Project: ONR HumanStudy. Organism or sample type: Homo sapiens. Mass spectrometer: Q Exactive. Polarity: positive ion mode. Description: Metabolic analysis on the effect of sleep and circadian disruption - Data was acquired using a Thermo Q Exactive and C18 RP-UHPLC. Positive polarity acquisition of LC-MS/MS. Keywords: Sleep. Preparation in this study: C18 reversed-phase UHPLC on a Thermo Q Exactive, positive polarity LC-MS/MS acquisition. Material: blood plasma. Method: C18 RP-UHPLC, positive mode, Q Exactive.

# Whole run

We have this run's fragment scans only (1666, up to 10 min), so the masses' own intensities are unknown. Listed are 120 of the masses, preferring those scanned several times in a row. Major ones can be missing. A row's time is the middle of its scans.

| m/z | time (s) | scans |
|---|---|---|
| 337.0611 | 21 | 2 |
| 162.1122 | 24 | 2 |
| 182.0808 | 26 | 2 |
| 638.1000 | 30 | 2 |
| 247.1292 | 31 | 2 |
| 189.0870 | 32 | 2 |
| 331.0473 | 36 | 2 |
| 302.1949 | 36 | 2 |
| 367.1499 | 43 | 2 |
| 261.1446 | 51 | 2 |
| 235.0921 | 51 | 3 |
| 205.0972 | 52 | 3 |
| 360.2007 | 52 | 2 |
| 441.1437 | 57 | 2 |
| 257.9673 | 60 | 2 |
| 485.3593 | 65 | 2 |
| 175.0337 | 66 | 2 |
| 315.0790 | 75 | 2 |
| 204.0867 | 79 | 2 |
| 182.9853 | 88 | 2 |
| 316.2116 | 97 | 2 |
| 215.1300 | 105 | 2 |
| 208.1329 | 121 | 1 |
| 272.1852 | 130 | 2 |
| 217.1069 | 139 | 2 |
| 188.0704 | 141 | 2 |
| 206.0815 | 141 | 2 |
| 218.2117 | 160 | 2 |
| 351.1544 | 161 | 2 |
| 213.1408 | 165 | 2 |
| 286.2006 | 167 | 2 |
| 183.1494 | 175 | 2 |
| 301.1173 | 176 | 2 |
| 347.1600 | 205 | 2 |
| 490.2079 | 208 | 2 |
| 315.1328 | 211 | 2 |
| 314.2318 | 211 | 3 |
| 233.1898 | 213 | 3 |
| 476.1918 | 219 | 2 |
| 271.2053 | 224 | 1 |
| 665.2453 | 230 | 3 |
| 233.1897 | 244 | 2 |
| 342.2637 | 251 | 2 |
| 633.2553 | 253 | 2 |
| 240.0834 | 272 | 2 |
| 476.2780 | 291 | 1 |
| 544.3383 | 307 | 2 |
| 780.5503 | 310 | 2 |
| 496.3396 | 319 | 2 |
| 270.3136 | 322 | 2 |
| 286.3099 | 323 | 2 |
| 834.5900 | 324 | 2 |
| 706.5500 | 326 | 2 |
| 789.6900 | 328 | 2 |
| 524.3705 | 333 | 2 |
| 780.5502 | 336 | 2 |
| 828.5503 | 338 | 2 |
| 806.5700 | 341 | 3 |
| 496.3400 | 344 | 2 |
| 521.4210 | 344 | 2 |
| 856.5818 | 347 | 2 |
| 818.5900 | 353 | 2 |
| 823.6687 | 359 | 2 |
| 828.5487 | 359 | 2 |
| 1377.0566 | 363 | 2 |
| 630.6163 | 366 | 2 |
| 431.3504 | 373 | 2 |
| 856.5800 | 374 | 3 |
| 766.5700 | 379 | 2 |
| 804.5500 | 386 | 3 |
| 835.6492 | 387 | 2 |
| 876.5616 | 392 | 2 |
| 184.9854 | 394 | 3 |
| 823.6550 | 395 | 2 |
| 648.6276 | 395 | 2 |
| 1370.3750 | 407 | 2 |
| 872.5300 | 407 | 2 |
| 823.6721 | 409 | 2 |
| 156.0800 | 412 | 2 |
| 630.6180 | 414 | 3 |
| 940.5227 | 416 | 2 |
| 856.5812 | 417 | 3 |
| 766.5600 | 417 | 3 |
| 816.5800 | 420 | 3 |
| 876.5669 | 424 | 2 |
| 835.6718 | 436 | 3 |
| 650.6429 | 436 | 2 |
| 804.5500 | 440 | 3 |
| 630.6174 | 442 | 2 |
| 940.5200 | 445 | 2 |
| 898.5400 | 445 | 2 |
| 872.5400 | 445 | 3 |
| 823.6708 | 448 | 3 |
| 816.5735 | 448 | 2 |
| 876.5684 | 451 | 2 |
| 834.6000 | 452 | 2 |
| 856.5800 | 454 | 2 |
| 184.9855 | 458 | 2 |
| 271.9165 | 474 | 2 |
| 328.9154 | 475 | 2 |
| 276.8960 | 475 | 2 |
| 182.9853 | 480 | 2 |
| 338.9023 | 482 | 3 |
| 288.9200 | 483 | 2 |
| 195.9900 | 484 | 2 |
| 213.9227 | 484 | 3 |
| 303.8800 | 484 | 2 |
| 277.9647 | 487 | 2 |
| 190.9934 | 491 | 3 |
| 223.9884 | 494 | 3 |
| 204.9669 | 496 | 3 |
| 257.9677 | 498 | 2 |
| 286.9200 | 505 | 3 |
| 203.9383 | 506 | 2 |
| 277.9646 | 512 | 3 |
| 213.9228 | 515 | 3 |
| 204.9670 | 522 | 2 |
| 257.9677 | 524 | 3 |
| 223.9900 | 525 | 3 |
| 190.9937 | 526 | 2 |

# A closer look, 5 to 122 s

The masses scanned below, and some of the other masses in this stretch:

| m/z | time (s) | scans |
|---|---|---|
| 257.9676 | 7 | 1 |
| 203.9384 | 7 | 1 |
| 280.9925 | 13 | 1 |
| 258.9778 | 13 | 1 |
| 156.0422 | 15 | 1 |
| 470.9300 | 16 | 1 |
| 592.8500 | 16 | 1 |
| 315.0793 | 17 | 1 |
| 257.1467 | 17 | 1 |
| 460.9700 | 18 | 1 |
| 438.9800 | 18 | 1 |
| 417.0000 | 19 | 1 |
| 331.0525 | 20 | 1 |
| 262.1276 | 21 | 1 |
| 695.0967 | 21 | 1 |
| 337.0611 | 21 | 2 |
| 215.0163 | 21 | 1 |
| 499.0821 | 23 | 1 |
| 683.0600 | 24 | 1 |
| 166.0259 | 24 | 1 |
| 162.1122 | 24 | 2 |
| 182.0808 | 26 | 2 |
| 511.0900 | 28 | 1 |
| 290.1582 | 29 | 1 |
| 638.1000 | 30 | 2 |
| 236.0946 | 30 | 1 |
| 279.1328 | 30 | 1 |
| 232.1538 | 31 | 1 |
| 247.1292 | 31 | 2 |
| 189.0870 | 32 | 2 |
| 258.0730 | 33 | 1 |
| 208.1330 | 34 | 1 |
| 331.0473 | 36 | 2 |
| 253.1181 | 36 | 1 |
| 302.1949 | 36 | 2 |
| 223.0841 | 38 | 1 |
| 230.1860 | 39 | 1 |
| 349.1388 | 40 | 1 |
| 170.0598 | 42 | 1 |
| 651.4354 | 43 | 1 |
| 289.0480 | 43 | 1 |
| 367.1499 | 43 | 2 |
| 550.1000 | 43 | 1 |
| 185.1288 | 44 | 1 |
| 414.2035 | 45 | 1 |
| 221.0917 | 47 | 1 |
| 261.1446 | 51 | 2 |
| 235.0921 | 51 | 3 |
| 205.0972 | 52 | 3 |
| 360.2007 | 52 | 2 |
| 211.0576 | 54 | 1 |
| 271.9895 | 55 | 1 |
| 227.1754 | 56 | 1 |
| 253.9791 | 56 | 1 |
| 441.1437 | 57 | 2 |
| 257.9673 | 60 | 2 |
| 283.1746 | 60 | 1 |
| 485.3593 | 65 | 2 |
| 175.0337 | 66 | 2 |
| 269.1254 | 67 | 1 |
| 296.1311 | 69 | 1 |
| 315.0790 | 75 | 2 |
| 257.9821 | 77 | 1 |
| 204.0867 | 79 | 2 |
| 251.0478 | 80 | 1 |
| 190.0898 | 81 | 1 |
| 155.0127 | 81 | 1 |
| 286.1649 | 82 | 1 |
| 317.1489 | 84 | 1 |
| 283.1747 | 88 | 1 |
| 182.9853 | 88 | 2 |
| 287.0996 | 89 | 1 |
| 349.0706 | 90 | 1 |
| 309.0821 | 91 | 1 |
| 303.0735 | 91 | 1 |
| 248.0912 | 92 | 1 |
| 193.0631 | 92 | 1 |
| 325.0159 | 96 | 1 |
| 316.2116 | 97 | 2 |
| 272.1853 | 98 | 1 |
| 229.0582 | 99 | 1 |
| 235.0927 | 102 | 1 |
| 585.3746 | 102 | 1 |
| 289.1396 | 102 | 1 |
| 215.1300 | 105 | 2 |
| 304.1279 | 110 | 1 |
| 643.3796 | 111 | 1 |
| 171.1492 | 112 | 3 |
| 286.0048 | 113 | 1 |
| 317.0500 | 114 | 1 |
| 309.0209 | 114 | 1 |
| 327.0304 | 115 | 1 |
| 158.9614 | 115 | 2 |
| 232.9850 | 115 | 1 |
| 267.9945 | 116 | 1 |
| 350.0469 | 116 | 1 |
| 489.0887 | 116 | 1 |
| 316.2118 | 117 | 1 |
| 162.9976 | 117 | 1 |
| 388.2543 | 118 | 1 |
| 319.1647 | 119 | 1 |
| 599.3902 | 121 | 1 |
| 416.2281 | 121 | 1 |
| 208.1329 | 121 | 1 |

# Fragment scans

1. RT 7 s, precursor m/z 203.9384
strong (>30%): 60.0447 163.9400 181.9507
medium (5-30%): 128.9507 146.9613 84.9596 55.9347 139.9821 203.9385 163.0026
Reads as inorganic or metal-containing ion. (p = 0.80)

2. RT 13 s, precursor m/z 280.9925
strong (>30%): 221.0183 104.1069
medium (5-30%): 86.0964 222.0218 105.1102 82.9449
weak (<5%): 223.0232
Reads as inorganic or metal-containing ion. A better scan would help confirm this. (p = 0.76)

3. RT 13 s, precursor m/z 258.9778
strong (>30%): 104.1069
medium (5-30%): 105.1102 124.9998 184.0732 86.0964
Formula: undetermined. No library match.

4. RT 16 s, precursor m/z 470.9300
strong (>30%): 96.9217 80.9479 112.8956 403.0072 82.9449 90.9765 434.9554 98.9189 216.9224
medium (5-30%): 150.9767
Reads as inorganic or metal-containing ion. (p = 0.80)

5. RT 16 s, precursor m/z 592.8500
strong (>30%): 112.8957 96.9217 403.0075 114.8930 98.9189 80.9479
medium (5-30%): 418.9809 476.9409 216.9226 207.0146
Reads as inorganic or metal-containing ion. (p = 0.80)

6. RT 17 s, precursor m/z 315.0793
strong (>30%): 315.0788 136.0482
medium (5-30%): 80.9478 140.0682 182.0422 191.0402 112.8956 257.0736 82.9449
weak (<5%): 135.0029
Likely EDTA, O=C(O)CN(CCN(CC(=O)O)CC(=O)O)CC(=O)O (C10H16N2O8, [M+Na]+). (p = 0.82).
Ranked candidates for C10H16N2O8 [M+Na]+:
- EDTA, O=C(O)CN(CCN(CC(=O)O)CC(=O)O)CC(=O)O 0.82
- O=CC(O)N(CCN(CC(=O)O)CC(=O)O)CC(=O)O 0.03
- none of these 0.15
Peak assignments:
- 315.0788 C10H16N2NaO8+ (precursor)
- 257.0736 C8H14N2NaO6+ (C2H2O2 lost)
- 182.0422 C6H9NNaO4+
- 140.0682 C5H11NNaO2+

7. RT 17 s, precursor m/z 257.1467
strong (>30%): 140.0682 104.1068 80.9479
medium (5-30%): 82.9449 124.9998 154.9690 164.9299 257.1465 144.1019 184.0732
Small ions: 104.1068 C5H14NO+. Often a marker: 104.1068 (choline); isomers are possible. Formula: undetermined. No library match.

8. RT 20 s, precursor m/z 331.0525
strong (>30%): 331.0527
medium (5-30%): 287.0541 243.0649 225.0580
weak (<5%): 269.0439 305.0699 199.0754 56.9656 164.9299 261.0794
Appears at about the same time as scan 6, and the two masses fit one molecule, C10H16N2O8, as [M+Na]+ there and [M+K]+ here. So this ion is probably C10H16KN2O8+.

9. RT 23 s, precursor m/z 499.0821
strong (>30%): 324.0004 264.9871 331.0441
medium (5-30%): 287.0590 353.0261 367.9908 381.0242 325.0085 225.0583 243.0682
Reads as iron adduct ion (FeC16H29NO11S+). (p = 0.56)

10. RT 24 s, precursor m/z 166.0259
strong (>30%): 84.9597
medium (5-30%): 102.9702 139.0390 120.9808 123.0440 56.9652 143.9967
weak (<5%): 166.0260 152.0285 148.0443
Reads as calcium adduct ion (CaC2H10N2O4+). (p = 0.53)

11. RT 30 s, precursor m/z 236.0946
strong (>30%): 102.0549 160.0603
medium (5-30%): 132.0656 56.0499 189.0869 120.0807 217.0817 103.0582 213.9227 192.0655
Ion formula probably C8H15N2O6+. What was isolated is the M+1 isotope of that ion. (p = 0.73)

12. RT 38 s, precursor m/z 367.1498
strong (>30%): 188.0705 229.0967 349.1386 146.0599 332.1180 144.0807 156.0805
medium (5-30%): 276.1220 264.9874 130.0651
[M+H]+ of C17H22N2O7; probably 1-beta-D-Glucopyranosyl-L-tryptophan, NC(Cc1cn(C2OC(CO)C(O)C(O)C2O)c2ccccc12)C(=O)O or a near isomer. (p = 0.84).
Peak assignments:
- 349.1386 C17H21N2O6+ (H2O lost)
- 276.1220 C15H18NO4+ (C2H5NO3 lost)
- 229.0967 C13H13N2O2+
- 188.0705 C11H10NO2+
- 156.0805 C11H10N+
- 146.0599 C9H8NO+
- 144.0807 C10H10N+
- 130.0651 C9H8N+

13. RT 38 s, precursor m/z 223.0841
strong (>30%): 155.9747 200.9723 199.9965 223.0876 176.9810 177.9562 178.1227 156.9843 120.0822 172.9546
Formula: undetermined. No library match.

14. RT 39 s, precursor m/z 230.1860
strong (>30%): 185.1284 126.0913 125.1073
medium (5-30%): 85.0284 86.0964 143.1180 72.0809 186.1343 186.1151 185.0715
Ion formula probably C11H24N3O2+. (p = 0.53).
Peak assignments:
- 185.1284 C9H17N2O2+ (C2H7N lost)
- 143.1180 C7H15N2O+ (C4H9NO lost)
- 126.0913 C7H12NO+
- 125.1073 C7H13N2+
- 86.0964 C5H12N+
- 85.0284 C4H5O2+
- 72.0809 C4H10N+

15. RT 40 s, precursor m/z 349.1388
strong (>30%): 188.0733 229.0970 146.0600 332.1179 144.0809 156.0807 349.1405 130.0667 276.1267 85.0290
Elutes with scan 12, and together they fit one molecule, C17H22N2O7, as [M+H]+ there and [M+H-H2O]+ here. The ion is then C17H21N2O6+.

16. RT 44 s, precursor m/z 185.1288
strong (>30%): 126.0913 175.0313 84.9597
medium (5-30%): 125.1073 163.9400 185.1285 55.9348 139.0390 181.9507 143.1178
Ion C9H17N2O2+, likely [M+H]+ of C9H16N2O2; structure open. Some main peaks are unassigned, so the spectrum may be mixed.

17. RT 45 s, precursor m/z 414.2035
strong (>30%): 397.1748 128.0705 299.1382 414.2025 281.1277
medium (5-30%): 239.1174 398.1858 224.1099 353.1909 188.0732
Formula: undetermined. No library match.

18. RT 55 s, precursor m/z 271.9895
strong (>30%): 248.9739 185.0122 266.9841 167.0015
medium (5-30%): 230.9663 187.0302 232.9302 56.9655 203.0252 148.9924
Reads as metal adduct ion. (p = 0.60)

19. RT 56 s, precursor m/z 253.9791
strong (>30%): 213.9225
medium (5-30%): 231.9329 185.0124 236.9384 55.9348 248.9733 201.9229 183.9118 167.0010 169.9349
Reads as iron adduct ion (FeC10H11O2Cl+). (p = 0.71)

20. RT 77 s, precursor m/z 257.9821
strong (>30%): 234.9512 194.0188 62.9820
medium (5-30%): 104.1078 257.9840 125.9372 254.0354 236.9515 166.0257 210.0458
Reads as inorganic or metal-containing ion. (p = 0.80)

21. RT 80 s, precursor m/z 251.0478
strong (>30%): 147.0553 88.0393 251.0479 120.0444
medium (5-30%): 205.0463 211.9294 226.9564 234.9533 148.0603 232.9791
Ion formula probably C11H11N2O3S+. (p = 0.65).
Ranked candidates for C11H10N2O3S [M+H]+:
- O=C(O)C1CSC(c2nc3ccccc3o2)N1 (in silico) 0.09
- O=C(O)C1CSC2Nc3ccccc3C(=O)N21 (in silico) 0.05
- none of these 0.86
Peak assignments:
- 251.0479 C11H11N2O3S+ (precursor)
- 147.0553 C8H7N2O+
- 120.0444 C7H6NO+
- 88.0393 C3H6NO2+

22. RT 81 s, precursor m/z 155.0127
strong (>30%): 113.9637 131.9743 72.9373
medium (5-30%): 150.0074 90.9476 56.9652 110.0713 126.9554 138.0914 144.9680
Reads as inorganic or metal-containing ion. (p = 0.80)

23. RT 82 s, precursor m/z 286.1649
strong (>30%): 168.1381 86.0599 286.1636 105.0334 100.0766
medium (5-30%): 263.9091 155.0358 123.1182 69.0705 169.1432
Tentative formulas, best first: C14H24NO5+, score 0.68. Under C14H24NO5+: fragment formulas: 168.1381 C10H18NO+, 105.0334 C7H5O+, 100.0766 C5H10NO+, 86.0599 C4H8NO+, 69.0705 C5H9+. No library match.

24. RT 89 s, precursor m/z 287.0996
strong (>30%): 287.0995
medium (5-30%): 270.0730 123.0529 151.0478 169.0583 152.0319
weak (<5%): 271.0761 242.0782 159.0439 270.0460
C13H16N2O4, seen as [M+Na]+. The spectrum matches Phenylacetylglutamine, NC(=O)CCC(NC(=O)Cc1ccccc1)C(=O)O (MSI level 2). Compound class: Organic acids and derivatives / Carboxylic acids and derivatives.
Peak assignments:
- 287.0995 C13H16N2NaO4+ (precursor)
- 270.0730 C13H13NNaO4+ (NH3 lost)
- 169.0583 C5H10N2NaO3+
- 152.0319 C5H7NNaO3+
- 151.0478 C5H8N2NaO2+
- 123.0529 C4H8N2NaO+

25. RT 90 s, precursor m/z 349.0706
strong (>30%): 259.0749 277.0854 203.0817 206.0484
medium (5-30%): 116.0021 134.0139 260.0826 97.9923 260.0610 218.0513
Formula: undetermined. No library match.

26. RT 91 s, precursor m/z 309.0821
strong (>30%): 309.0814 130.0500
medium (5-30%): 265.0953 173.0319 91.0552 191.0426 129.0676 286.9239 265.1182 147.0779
Elutes with scan 24, and the two masses fit one molecule, C13H16N2O4, as [M+Na]+ there and [M+2Na-H]+ here. From this scan alone: Small ions: 130.0500 C5H8NO3+, 91.0552 C7H7+. Often a marker: 91.0552 (benzyl or tropylium); isomers are possible. Formula: undetermined. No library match.

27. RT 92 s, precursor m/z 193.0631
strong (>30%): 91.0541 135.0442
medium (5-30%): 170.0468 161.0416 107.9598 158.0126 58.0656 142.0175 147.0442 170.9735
Small ions: 91.0541 C7H7+, 58.0656 C3H8N+. Often a marker: 91.0541 (benzyl or tropylium); isomers are possible. Formula: undetermined. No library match.

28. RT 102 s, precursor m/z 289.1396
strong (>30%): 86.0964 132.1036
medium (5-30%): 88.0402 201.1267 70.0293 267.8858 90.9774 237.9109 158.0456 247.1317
Small ions: 88.0402 C3H6NO2+, 86.0964 C5H12N+, 70.0293 C3H4NO+. Often a marker: 86.0964 (leucine or isoleucine immonium); isomers are possible. Formula: undetermined. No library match.

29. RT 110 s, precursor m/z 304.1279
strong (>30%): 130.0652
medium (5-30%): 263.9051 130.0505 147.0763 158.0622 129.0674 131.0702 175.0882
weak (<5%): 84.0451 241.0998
[M+H]+ of C15H17N3O4; best candidate, uncertain: indol-3-ylacetylglutamine, NC(=O)CCC(NC(=O)Cc1c[nH]c2ccccc12)C(=O)O. A better scan would help confirm this. (p = 0.52).
Ranked candidates for C15H17N3O4 [M+H]+:
- indol-3-ylacetylglutamine, NC(=O)CCC(NC(=O)Cc1c[nH]c2ccccc12)C(=O)O 0.52
- none of these 0.48
Peak assignments:
- 147.0763 C5H11N2O3+
- 130.0652 C9H8N+
- 130.0505 C5H8NO3+
- 84.0451 C4H6NO+

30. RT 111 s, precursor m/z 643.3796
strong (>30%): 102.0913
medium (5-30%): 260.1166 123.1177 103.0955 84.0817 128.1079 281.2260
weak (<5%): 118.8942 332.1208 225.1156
Small ions: 128.1079 C7H14NO+, 123.1177 C9H15+, 84.0817 C5H10N+. Formula: undetermined. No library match.

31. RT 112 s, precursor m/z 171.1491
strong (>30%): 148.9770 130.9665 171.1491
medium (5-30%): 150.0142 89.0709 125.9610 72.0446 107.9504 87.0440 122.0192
Ion formula probably C9H19N2O+. Some main peaks are unassigned, so the spectrum may be mixed.

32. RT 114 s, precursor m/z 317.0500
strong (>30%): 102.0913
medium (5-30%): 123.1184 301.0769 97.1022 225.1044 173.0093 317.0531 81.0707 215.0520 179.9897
Small ions: 97.1022 C7H13+, 81.0707 C6H9+. Formula: undetermined. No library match.

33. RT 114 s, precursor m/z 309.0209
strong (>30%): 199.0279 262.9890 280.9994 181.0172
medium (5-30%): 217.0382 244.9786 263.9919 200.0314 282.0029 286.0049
Reads as calcium adduct ion (CaC11H13N2O4S+). (p = 0.67)

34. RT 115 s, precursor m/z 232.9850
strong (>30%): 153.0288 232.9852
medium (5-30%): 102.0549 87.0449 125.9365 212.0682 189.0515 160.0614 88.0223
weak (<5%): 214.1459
Mass differences fit SO3 to 153.0288. Small ions: 153.0288 C6H5N2O3+. Formula: undetermined. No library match.

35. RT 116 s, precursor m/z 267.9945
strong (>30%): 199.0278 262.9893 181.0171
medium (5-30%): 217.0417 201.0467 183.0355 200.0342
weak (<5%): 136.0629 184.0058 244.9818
Reads as metal adduct ion. (p = 0.72)

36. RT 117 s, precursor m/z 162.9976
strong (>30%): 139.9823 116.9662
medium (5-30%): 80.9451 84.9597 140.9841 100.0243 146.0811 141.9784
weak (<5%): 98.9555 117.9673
Reads as inorganic or metal-containing ion. (p = 0.80)

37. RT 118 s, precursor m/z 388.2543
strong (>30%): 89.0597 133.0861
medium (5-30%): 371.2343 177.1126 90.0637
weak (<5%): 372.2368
Likely Octaethylene glycol, OCCOCCOCCOCCOCCOCCOCCOCCO (C16H34O9, [M+NH4]+). (p = 0.90). Likely class: Organooxygen compounds.
Ranked candidates for C16H34O9 [M+NH4]+:
- Octaethylene glycol, OCCOCCOCCOCCOCCOCCOCCOCCO 0.90
- none of these 0.10
Peak assignments:
- 177.1126 C8H17O4+ from *CCOCCOCCOCCO
- 133.0861 C6H13O3+ from *CCOCCOCCO
- 89.0597 C4H9O2+ from *CCOCCO

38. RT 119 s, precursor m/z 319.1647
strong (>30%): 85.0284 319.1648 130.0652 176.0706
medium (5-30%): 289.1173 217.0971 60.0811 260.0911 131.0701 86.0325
Likely C[N+](C)(C)CC(CC(=O)[O-])OC(=O)Cc1c[nH]c2ccccc12 (C17H22N2O4, [M+H]+). (p = 0.73).
Ranked candidates for C17H22N2O4 [M+H]+:
- C[N+](C)(C)CC(CC(=O)[O-])OC(=O)Cc1c[nH]c2ccccc12 0.73
- none of these 0.27
Peak assignments:
- 319.1648 C17H23N2O4+ (precursor)
- 289.1173 C15H17N2O4+ (C2H6 lost)
- 260.0911 C14H14NO4+ (C3H9N lost)
- 217.0971 C12H13N2O2+
- 176.0706 C10H10NO2+ from *OC(=O)Cc1c[nH]c2ccccc12
- 130.0652 C9H8N+ indolylmethyl (quinolinium)
- 85.0284 C4H5O2+ acylcarnitine marker
- 60.0811 C3H10N+ protonated trimethylamine

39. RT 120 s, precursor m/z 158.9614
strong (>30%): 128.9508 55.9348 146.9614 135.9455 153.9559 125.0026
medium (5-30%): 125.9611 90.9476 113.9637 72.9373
Reads as salt cluster ion. (p = 0.80)

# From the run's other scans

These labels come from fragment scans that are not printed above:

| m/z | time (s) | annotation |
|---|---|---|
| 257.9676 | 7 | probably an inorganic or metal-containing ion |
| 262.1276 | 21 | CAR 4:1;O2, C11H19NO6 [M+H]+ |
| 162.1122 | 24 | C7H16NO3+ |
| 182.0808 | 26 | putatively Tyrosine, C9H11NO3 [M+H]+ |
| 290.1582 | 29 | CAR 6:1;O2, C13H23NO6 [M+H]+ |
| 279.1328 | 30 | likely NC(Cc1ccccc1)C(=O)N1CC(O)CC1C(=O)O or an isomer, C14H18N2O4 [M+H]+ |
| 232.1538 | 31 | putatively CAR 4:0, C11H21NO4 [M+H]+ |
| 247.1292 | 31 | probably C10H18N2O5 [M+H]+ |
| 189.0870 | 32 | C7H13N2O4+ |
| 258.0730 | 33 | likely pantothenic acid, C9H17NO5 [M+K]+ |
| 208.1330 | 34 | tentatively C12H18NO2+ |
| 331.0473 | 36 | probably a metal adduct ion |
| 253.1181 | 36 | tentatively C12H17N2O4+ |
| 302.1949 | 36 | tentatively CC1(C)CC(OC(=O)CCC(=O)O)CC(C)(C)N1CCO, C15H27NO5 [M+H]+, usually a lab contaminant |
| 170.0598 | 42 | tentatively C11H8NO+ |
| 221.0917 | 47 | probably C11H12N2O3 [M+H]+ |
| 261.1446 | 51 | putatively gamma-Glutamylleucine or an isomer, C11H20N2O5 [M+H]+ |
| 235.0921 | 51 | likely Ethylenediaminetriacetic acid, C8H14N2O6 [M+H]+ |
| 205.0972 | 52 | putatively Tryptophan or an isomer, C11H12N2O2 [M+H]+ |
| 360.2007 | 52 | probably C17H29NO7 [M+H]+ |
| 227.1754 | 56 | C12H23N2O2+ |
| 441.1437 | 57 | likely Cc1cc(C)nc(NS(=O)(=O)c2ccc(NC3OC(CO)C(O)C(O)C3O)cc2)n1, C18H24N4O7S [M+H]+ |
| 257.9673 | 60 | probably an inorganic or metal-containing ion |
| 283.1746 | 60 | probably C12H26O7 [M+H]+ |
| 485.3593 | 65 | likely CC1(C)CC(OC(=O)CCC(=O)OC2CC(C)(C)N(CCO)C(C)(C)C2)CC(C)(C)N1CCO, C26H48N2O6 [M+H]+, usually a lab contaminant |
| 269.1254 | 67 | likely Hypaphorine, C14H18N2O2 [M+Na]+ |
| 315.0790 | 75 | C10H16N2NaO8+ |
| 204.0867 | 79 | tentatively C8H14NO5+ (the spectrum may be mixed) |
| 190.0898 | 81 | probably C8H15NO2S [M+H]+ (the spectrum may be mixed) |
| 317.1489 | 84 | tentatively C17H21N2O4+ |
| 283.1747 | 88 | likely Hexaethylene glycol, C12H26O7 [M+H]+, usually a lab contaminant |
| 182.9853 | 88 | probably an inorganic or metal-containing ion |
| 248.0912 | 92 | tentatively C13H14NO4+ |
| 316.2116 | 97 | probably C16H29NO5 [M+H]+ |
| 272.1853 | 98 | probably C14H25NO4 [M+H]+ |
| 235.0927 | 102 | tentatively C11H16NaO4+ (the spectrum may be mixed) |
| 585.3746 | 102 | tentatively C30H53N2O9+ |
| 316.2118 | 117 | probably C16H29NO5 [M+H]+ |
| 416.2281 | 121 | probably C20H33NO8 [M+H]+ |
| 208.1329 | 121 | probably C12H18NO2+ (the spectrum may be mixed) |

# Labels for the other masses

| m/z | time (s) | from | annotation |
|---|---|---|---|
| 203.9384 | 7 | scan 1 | probably an inorganic or metal-containing ion |
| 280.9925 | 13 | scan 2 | probably an inorganic or metal-containing ion |
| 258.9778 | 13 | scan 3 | unknown |
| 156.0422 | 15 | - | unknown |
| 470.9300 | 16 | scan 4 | probably an inorganic or metal-containing ion |
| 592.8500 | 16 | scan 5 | probably an inorganic or metal-containing ion |
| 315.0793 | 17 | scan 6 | likely EDTA, C10H16N2O8 [M+Na]+, usually a lab contaminant |
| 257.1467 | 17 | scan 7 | unknown |
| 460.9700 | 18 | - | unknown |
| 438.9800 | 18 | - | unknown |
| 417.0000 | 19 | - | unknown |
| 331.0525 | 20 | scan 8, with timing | probably [M+K]+ of the molecule that gives 315.0793 (likely EDTA), usually a lab contaminant |
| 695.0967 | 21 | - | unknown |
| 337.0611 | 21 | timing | probably [M+2Na-H]+ of the molecule that gives 315.0793 (likely EDTA), usually a lab contaminant |
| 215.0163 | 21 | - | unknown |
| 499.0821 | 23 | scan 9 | probably an iron adduct ion |
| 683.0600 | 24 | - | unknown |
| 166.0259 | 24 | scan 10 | probably a calcium adduct ion |
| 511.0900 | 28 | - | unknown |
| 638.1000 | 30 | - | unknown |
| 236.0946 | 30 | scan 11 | perhaps an isotope peak of C8H15N2O6+ |
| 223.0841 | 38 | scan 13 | unknown |
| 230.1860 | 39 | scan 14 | tentatively C11H24N3O2+ |
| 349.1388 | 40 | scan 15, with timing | probably [M+H-H2O]+ of the molecule that gives 367.1499 (likely 1-beta-D-Glucopyranosyl-L-tryptophan or an isomer) |
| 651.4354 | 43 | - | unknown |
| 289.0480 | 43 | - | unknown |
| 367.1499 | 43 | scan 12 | likely 1-beta-D-Glucopyranosyl-L-tryptophan or an isomer, C17H22N2O7 [M+H]+ |
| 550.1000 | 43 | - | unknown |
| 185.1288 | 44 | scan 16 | probably C9H16N2O2 [M+H]+ (the spectrum may be mixed) |
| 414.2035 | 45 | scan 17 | unknown |
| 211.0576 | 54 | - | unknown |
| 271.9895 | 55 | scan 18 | probably a metal adduct ion |
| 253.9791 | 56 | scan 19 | probably an iron adduct ion |
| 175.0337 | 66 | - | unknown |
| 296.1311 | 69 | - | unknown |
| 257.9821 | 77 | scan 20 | probably an inorganic or metal-containing ion |
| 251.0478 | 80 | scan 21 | tentatively C11H11N2O3S+ |
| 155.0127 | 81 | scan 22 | probably an inorganic or metal-containing ion |
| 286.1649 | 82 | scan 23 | unknown |
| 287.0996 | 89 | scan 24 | putatively Phenylacetylglutamine, C13H16N2O4 [M+Na]+ |
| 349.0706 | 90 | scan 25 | unknown |
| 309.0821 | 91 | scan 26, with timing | probably [M+2Na-H]+ of the molecule that gives 287.0996 (putatively Phenylacetylglutamine) |
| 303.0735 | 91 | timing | probably [M+K]+ of the molecule that gives 287.0996 (putatively Phenylacetylglutamine) |
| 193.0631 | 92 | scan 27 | unknown |
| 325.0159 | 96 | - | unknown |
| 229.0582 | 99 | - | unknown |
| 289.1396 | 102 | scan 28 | unknown |
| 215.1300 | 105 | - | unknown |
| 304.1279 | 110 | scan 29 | tentatively indol-3-ylacetylglutamine, C15H17N3O4 [M+H]+ |
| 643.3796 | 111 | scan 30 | unknown |
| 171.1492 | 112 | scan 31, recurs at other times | tentatively C9H19N2O+ (the spectrum may be mixed) (perhaps background, or a peak's tail) |
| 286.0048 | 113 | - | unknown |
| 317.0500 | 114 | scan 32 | unknown |
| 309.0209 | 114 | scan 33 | probably a calcium adduct ion |
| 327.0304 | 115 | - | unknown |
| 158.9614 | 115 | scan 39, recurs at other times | probably a salt cluster ion (perhaps background, or a peak's tail) |
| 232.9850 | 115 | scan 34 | unknown |
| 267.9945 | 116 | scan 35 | probably a metal adduct ion |
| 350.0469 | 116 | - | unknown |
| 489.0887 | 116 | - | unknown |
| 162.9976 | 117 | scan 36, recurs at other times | probably an inorganic or metal-containing ion (perhaps background, or a peak's tail) |
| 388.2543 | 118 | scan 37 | likely Octaethylene glycol, C16H34O9 [M+NH4]+, usually a lab contaminant |
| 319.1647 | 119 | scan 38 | likely C[N+](C)(C)CC(CC(=O)[O-])OC(=O)Cc1c[nH]c2ccccc12, C17H22N2O4 [M+H]+ |
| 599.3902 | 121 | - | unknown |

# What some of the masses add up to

- At 17 s, 3 masses probably come from one molecule, likely EDTA (C10H16N2O8), usually a lab contaminant: 315.0793 [M+Na]+, 331.0525 [M+K]+ and 337.0611 [M+2Na-H]+.
- At 43 s, 2 masses probably come from one molecule, likely 1-beta-D-Glucopyranosyl-L-tryptophan or an isomer (C17H22N2O7): 367.1499 [M+H]+ and 349.1388 [M+H-H2O]+.
- At 89 s, 3 masses probably come from one molecule, putatively Phenylacetylglutamine (C13H16N2O4): 287.0996 [M+Na]+, 303.0735 [M+K]+ and 309.0821 [M+2Na-H]+.